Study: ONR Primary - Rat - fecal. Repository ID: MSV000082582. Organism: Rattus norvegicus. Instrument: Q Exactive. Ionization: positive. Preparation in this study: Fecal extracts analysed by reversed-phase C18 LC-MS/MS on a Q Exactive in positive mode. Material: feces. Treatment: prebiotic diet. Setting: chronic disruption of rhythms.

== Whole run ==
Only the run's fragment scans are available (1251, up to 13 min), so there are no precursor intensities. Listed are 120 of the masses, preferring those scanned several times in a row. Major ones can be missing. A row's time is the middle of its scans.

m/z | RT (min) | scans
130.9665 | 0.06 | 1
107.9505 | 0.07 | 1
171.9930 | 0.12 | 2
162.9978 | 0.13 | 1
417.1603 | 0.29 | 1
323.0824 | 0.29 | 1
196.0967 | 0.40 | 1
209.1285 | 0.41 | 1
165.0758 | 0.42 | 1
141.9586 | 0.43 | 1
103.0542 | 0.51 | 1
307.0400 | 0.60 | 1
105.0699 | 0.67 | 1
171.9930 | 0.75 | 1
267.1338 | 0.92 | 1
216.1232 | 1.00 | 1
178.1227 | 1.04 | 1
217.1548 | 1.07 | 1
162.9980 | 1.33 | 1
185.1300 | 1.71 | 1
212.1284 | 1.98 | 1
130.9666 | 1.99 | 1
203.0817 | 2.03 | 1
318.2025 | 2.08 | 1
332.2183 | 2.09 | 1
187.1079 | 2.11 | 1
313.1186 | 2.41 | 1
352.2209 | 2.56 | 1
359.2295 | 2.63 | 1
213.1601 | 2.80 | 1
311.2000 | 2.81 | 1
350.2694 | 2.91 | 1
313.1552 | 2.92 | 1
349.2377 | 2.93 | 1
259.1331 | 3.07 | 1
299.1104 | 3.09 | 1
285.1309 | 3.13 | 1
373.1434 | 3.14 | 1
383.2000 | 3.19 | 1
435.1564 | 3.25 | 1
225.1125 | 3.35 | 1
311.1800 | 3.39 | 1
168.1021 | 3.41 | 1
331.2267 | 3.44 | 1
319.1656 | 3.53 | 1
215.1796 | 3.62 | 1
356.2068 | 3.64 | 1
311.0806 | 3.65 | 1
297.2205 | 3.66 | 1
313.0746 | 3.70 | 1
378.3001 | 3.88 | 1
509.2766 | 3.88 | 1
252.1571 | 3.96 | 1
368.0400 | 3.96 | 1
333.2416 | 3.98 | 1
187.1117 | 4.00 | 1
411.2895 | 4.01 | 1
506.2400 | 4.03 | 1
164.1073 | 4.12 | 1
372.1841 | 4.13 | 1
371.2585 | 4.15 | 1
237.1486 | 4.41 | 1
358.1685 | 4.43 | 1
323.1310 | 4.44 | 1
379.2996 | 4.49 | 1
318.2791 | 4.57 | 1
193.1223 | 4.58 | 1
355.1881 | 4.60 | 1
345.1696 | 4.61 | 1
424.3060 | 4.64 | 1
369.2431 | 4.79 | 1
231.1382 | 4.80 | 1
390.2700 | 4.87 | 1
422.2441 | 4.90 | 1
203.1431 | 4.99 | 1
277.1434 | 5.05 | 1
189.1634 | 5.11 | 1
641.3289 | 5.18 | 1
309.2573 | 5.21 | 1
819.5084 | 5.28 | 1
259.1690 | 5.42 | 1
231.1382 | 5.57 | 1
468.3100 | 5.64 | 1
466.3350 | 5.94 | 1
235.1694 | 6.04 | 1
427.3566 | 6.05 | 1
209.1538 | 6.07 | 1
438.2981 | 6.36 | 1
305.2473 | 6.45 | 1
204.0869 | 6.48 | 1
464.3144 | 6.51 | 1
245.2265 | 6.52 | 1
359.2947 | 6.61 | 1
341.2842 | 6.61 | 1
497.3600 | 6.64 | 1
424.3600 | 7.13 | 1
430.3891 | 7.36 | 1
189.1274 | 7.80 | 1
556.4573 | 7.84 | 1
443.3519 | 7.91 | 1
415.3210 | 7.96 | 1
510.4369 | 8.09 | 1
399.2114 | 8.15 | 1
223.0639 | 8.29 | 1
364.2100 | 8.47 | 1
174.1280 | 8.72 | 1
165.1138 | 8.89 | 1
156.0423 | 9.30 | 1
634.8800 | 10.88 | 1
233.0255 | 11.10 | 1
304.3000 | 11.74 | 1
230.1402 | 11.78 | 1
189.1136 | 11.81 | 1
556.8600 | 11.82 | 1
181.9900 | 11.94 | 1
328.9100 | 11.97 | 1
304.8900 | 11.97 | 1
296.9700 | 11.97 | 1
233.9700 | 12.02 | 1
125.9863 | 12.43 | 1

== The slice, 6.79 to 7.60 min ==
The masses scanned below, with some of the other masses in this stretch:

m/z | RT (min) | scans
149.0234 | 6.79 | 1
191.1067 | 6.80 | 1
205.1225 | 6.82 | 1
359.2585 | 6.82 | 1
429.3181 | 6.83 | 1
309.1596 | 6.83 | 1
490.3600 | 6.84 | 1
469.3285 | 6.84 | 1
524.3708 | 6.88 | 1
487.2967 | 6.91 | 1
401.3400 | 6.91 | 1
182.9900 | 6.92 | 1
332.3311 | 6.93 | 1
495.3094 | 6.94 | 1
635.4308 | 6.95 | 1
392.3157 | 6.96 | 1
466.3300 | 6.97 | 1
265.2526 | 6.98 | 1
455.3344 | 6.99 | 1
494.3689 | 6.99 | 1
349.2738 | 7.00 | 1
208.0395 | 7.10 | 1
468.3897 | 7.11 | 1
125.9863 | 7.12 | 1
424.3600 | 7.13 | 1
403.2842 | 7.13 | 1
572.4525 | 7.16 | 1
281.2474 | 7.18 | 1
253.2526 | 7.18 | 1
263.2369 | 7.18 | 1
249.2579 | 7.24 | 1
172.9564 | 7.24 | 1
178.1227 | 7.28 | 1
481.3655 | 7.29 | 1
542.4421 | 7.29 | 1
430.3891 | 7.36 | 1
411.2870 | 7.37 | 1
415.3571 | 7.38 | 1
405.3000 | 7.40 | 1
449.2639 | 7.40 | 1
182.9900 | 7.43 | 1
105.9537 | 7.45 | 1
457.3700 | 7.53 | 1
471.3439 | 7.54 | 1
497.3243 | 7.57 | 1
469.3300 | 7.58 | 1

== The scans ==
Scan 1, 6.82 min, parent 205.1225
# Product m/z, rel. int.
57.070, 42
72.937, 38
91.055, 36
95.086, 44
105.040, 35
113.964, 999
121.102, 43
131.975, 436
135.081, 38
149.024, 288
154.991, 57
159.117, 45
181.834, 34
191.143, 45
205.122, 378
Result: Reads as inorganic or metal-containing ion.

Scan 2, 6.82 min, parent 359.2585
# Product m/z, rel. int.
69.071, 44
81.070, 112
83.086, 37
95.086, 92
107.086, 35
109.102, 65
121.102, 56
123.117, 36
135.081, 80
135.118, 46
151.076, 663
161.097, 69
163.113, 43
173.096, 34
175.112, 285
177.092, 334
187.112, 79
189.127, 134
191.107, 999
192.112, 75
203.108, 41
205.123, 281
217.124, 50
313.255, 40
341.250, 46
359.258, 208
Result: Ion formula C23H35O3+; adduct and structure open.
Peak assignments:
- 69.071 C5H9+
- 81.070 C6H9+
- 95.086 C7H11+
- 109.102 C8H13+
- 121.102 C9H13+
- 135.081 C9H11O+
- 135.118 C10H15+
- 151.076 C9H11O2+
- 161.097 C11H13O+
- 163.113 C11H15O+
- 175.112 C12H15O+
- 177.092 C11H13O2+
- 187.112 C13H15O+
- 189.127 C13H17O+
- 191.107 C12H15O2+
- 203.108 C13H15O2+
- 205.123 C13H17O2+
- 359.258 precursor

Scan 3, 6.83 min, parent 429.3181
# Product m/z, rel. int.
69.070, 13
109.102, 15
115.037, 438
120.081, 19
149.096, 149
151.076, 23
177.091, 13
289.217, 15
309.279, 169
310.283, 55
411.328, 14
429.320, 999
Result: Likely formula C22H46O6 ([M+Na]+, ion C22H46NaO6+).
Peak assignments:
- 115.037 C3H8NaO3+
- 149.096 C10H13O+
- 151.076 C9H11O2+
- 309.279 C20H37O2+
- 429.320 precursor

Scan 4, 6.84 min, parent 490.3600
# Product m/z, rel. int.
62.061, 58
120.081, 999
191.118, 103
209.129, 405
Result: Small ions: 120.081 C8H10N+, 62.061 C2H8NO+. Often a marker: 120.081 (phenylalanine immonium); isomers are possible.

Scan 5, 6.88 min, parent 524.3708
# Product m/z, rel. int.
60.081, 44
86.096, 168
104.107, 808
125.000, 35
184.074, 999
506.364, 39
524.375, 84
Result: lysophosphatidylcholine; LPC 18:0; C26H54NO7P; [M+H]+.
Peak assignments:
- 60.081 C3H10N+
- 86.096 C5H12N+
- 104.107 C5H14NO+
- 184.074 C5H15NO4P+
- 524.375 precursor

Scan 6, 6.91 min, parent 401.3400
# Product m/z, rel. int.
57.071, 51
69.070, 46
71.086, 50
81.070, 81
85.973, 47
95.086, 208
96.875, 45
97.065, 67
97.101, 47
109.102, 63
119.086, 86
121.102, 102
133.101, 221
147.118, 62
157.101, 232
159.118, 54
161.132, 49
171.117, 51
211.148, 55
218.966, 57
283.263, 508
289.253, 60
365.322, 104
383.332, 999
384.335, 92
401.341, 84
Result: Tentative composition C27H45O2+.
Peak assignments:
- 57.071 C4H9+
- 69.070 C5H9+
- 71.086 C5H11+
- 81.070 C6H9+
- 95.086 C7H11+
- 97.065 C6H9O+
- 97.101 C7H13+
- 109.102 C8H13+
- 119.086 C9H11+
- 121.102 C9H13+
- 133.101 C10H13+
- 147.118 C11H15+
- 157.101 C12H13+
- 159.118 C12H15+
- 161.132 C12H17+
- 171.117 C13H15+
- 211.148 C16H19+
- 283.263 C18H35O2+
- 289.253 C20H33O+
- 365.322 C27H41+ loss of 2 H2O
- 383.332 C27H43O+ loss of H2O
- 401.341 precursor

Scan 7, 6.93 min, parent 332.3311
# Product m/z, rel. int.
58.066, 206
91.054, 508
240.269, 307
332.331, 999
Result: Ion formula C23H42N+; adduct and structure open. Likely class: Benzene and substituted derivatives.
Peak assignments:
- 58.066 C3H8N+
- 91.054 C7H7+
- 240.269 C16H34N+ loss of C7H8
- 332.331 precursor

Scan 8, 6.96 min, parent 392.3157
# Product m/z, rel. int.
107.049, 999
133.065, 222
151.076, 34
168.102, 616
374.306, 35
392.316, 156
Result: Likely formula C24H41NO3 ([M+H]+, ion C24H42NO3+). Likely class: Benzene and substituted derivatives.
Chance of each structure for C24H41NO3 [M+H]+:
- CCCCCCCCCCCCCCC(=O)NC(CO)Cc1ccc(O)cc1 (in silico) 16%
- other 84%
Peak assignments:
- 107.049 C7H7O+
- 133.065 C9H9O+
- 168.102 C9H14NO2+
- 392.316 precursor

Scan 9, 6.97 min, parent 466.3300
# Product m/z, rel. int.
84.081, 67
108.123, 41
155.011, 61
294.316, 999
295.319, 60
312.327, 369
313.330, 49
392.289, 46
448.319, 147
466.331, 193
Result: Likely formula C23H48NO6P ([M+H]+, ion C23H49NO6P+). Likely class: Glycerophospholipids.
Peak assignments:
- 84.081 C5H10N+
- 155.011 C3H8O5P+
- 294.316 C20H40N+
- 312.327 C20H42NO+
- 448.319 C23H47NO5P+ loss of H2O
- 466.331 precursor

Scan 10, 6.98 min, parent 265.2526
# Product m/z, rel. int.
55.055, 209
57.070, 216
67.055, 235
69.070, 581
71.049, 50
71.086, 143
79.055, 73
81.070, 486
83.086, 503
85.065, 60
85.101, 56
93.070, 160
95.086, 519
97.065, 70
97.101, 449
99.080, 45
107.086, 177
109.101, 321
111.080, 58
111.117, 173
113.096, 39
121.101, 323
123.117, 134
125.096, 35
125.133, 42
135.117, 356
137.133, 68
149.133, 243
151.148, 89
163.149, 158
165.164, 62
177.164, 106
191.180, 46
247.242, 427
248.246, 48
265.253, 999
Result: [M+H-H2O]+ of FA 18:1, C18H34O2; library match, given at the level the spectrum supports.
Peak assignments:
- 55.055 C4H7+
- 57.070 C4H9+
- 67.055 C5H7+
- 69.070 C5H9+
- 71.049 C4H7O+
- 71.086 C5H11+
- 79.055 C6H7+
- 81.070 C6H9+
- 83.086 C6H11+
- 85.065 C5H9O+
- 85.101 C6H13+
- 93.070 C7H9+
- 95.086 C7H11+
- 97.065 C6H9O+
- 97.101 C7H13+
- 99.080 C6H11O+
- 107.086 C8H11+
- 109.101 C8H13+
- 111.080 C7H11O+
- 111.117 C8H15+
- 121.101 C9H13+
- 123.117 C9H15+
- 125.096 C8H13O+
- 125.133 C9H17+
- 135.117 C10H15+
- 137.133 C10H17+
- 149.133 C11H17+
- 151.148 C11H19+
- 163.149 C12H19+
- 165.164 C12H21+
- 177.164 C13H21+ loss of C5H12O
- 191.180 C14H23+ loss of C4H10O
- 247.242 C18H31+ loss of H2O
- 265.253 precursor

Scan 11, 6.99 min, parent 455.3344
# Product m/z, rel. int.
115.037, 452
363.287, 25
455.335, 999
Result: Likely formula C24H48O6 ([M+Na]+, ion C24H48NaO6+). Likely class: Fatty Acyls.
Peak assignments:
- 115.037 C3H8NaO3+
- 363.287 C21H40NaO3+ loss of C3H8O3
- 455.335 precursor

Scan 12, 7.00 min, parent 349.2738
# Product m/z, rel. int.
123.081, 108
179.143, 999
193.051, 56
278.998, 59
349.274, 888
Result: Ion formula C22H37O3+; adduct and structure open.
Chance of each structure for C22H36O3 [M+H]+:
- 12,15-Epoxy-13,14-dimethyleicosa-10,12,14-trienoic acid, CCCCCc1oc(C=CCCCCCCCCC(=O)O)c(C)c1C 24%
- CCCC=Cc1oc(CCCCCCCCCCC(=O)O)c(C)c1C 5%
- C=CC(C)(CCC=C(C)C)CC(=O)OOC(C)(C=C)CCC=C(C)C 5%
- other 66%
Peak assignments:
- 123.081 C8H11O+
- 179.143 C12H19O+
- 349.274 precursor

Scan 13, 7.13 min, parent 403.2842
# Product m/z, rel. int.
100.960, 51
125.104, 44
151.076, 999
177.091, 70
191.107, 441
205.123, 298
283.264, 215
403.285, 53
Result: Ion formula C25H39O4+; adduct and structure open.
Peak assignments:
- 151.076 C9H11O2+
- 177.091 C11H13O2+
- 191.107 C12H15O2+
- 205.123 C13H17O2+
- 283.264 C18H35O2+
- 403.285 precursor

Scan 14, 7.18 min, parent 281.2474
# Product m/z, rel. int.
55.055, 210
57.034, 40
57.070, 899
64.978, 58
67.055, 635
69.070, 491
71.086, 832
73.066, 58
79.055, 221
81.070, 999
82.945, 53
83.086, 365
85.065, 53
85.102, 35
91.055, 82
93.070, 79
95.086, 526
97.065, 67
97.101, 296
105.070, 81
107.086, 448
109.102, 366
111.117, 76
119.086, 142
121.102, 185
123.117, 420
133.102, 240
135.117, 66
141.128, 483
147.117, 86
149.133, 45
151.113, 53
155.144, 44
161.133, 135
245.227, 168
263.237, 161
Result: Ion formula C18H33O2+; adduct and structure open.
Peak assignments:
- 55.055 C4H7+
- 57.070 C4H9+
- 67.055 C5H7+
- 69.070 C5H9+
- 71.086 C5H11+
- 73.066 C4H9O+
- 79.055 C6H7+
- 81.070 C6H9+
- 83.086 C6H11+
- 85.065 C5H9O+
- 91.055 C7H7+
- 93.070 C7H9+
- 95.086 C7H11+
- 97.065 C6H9O+
- 97.101 C7H13+
- 105.070 C8H9+
- 107.086 C8H11+
- 109.102 C8H13+
- 111.117 C8H15+
- 119.086 C9H11+
- 121.102 C9H13+
- 123.117 C9H15+
- 133.102 C10H13+
- 135.117 C10H15+
- 141.128 C9H17O+
- 147.117 C11H15+
- 149.133 C11H17+
- 155.144 C10H19O+
- 245.227 C18H29+ loss of 2 H2O
- 263.237 C18H31O+ loss of H2O

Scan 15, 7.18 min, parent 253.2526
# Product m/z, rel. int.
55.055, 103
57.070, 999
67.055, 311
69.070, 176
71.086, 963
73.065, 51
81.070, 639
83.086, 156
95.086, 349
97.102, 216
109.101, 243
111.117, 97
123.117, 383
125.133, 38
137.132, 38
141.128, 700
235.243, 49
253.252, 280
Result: Ion formula C17H33O+; adduct and structure open. Likely class: Fatty Acyls.
Peak assignments:
- 55.055 C4H7+
- 57.070 C4H9+
- 67.055 C5H7+
- 69.070 C5H9+
- 71.086 C5H11+
- 73.065 C4H9O+
- 81.070 C6H9+
- 83.086 C6H11+
- 95.086 C7H11+
- 97.102 C7H13+
- 109.101 C8H13+
- 111.117 C8H15+
- 123.117 C9H15+
- 141.128 C9H17O+
- 235.243 C17H31+ loss of H2O
- 253.252 precursor

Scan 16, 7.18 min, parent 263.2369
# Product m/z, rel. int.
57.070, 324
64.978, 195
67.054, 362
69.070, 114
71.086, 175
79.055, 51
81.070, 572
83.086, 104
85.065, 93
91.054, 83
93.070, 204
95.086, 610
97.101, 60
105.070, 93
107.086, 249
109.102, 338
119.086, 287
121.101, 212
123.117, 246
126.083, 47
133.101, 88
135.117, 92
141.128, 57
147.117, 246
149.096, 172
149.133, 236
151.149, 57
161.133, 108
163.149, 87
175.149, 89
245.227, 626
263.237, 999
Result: Ion formula C18H31O+; adduct and structure open.
Peak assignments:
- 57.070 C4H9+
- 67.054 C5H7+
- 69.070 C5H9+
- 71.086 C5H11+
- 79.055 C6H7+
- 81.070 C6H9+
- 83.086 C6H11+
- 85.065 C5H9O+
- 91.054 C7H7+
- 93.070 C7H9+
- 95.086 C7H11+
- 97.101 C7H13+
- 105.070 C8H9+
- 107.086 C8H11+
- 109.102 C8H13+
- 119.086 C9H11+
- 121.101 C9H13+
- 123.117 C9H15+
- 133.101 C10H13+
- 135.117 C10H15+
- 141.128 C9H17O+
- 147.117 C11H15+
- 149.096 C10H13O+
- 149.133 C11H17+
- 151.149 C11H19+
- 161.133 C12H17+
- 163.149 C12H19+
- 175.149 C13H19+ loss of C5H12O
- 245.227 C18H29+ loss of H2O
- 263.237 precursor

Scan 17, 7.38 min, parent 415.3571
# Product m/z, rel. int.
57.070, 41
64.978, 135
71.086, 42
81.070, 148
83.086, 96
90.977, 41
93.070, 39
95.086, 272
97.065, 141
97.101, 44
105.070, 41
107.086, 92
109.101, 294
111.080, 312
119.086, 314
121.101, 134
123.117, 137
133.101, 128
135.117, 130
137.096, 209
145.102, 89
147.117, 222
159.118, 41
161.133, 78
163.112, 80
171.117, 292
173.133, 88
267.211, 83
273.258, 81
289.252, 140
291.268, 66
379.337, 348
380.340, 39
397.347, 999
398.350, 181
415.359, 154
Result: Likely formula C28H46O2 ([M+H]+, ion C28H47O2+). Likely class: Steroids and steroid derivatives.
Peak assignments:
- 57.070 C4H9+
- 71.086 C5H11+
- 81.070 C6H9+
- 83.086 C6H11+
- 95.086 C7H11+
- 97.065 C6H9O+
- 97.101 C7H13+
- 105.070 C8H9+
- 107.086 C8H11+
- 109.101 C8H13+
- 111.080 C7H11O+
- 119.086 C9H11+
- 121.101 C9H13+
- 123.117 C9H15+
- 133.101 C10H13+
- 135.117 C10H15+
- 137.096 C9H13O+
- 145.102 C11H13+
- 147.117 C11H15+
- 159.118 C12H15+
- 161.133 C12H17+
- 163.112 C11H15O+
- 171.117 C13H15+
- 173.133 C13H17+
- 273.258 C20H33+
- 291.268 C20H35O+
- 379.337 C28H43+ loss of 2 H2O
- 397.347 C28H45O+ loss of H2O
- 415.359 precursor

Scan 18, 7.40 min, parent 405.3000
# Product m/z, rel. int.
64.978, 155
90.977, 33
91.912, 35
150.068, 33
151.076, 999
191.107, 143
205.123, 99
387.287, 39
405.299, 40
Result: [M+H]+ of C25H40O4; a weak lead is 11'-Carboxy-gamma-chromanol, Cc1c(O)cc2c(c1C)OC(C)(CCCC(C)CCCC(C)CCC(=O)O)CC2 or something close to it. Likely class: Prenol lipids.
Peak assignments:
- 151.076 C9H11O2+
- 191.107 C12H15O2+
- 205.123 C13H17O2+
- 405.299 precursor

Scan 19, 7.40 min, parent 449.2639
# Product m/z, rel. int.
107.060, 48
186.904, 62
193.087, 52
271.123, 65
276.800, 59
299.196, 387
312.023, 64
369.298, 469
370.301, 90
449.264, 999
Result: Comes out with scan 18, and together they fit one molecule, C25H40O4, as [M+H]+ there and [M+2Na-H]+ here. Without that clue: Mass differences fit HPO3 to 369.298. Small ions: 107.060 C6H7N2+.

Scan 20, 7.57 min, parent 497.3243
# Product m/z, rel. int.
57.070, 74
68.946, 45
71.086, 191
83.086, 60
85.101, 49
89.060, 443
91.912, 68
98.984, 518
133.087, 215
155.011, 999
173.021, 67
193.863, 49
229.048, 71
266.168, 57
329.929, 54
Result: Tentatively the lipid LPG O-18:1 (C24H49O8P, [M+H]+).
Peak assignments:
- 57.070 C4H9+
- 71.086 C5H11+
- 83.086 C6H11+
- 85.101 C6H13+
- 89.060 C4H9O2+
- 98.984 H4O4P+
- 133.087 C6H13O3+
- 155.011 C3H8O5P+
- 173.021 C3H10O6P+
- 229.048 C6H14O7P+

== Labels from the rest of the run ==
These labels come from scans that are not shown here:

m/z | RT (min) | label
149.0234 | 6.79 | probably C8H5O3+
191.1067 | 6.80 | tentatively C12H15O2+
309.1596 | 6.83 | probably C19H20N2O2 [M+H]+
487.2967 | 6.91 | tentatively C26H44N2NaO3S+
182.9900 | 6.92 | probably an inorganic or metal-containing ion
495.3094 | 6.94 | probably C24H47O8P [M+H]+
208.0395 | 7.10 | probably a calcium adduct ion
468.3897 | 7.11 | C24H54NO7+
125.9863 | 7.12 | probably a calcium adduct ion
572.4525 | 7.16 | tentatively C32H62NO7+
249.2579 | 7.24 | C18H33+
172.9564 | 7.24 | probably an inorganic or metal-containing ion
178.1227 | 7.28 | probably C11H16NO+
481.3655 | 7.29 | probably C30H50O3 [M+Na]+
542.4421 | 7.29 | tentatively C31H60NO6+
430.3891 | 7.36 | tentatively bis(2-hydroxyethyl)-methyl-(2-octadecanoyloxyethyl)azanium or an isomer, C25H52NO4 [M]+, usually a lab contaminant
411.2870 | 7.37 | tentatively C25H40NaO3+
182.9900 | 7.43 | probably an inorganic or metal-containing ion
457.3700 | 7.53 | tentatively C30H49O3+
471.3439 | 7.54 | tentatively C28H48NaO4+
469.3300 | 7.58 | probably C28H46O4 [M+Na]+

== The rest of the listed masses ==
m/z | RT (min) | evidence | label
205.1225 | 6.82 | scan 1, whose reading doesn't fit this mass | unknown
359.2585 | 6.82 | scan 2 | C23H35O3+
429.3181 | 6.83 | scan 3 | probably C22H46O6 [M+Na]+
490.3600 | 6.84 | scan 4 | unknown
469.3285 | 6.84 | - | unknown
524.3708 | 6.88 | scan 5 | LPC 18:0, C26H54NO7P [M+H]+
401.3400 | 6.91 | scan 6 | tentatively C27H45O2+
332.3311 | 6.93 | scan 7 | C23H42N+
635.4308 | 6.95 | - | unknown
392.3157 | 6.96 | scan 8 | probably C24H41NO3 [M+H]+
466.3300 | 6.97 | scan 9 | probably C23H48NO6P [M+H]+
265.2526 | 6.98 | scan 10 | putatively FA 18:1, C18H34O2 [M+H-H2O]+
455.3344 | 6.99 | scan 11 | probably C24H48O6 [M+Na]+
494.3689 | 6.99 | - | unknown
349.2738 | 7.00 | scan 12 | C22H37O3+
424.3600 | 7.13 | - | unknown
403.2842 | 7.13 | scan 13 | C25H39O4+
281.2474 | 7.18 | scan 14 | C18H33O2+
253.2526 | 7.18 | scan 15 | C17H33O+
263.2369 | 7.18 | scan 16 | C18H31O+
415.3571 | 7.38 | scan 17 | probably C28H46O2 [M+H]+
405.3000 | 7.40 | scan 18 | tentatively 11'-Carboxy-gamma-chromanol or an isomer, C25H40O4 [M+H]+
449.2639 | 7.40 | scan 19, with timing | probably [M+2Na-H]+ of the molecule that gives 405.3000 (tentatively 11'-Carboxy-gamma-chromanol or an isomer)
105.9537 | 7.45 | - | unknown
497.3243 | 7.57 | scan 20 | tentatively LPG O-18:1, C24H49O8P [M+H]+

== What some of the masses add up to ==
- At 7.40 min, 2 masses probably come from one molecule, tentatively 11'-Carboxy-gamma-chromanol or an isomer (C25H40O4): 405.3000 [M+H]+ and 449.2639 [M+2Na-H]+.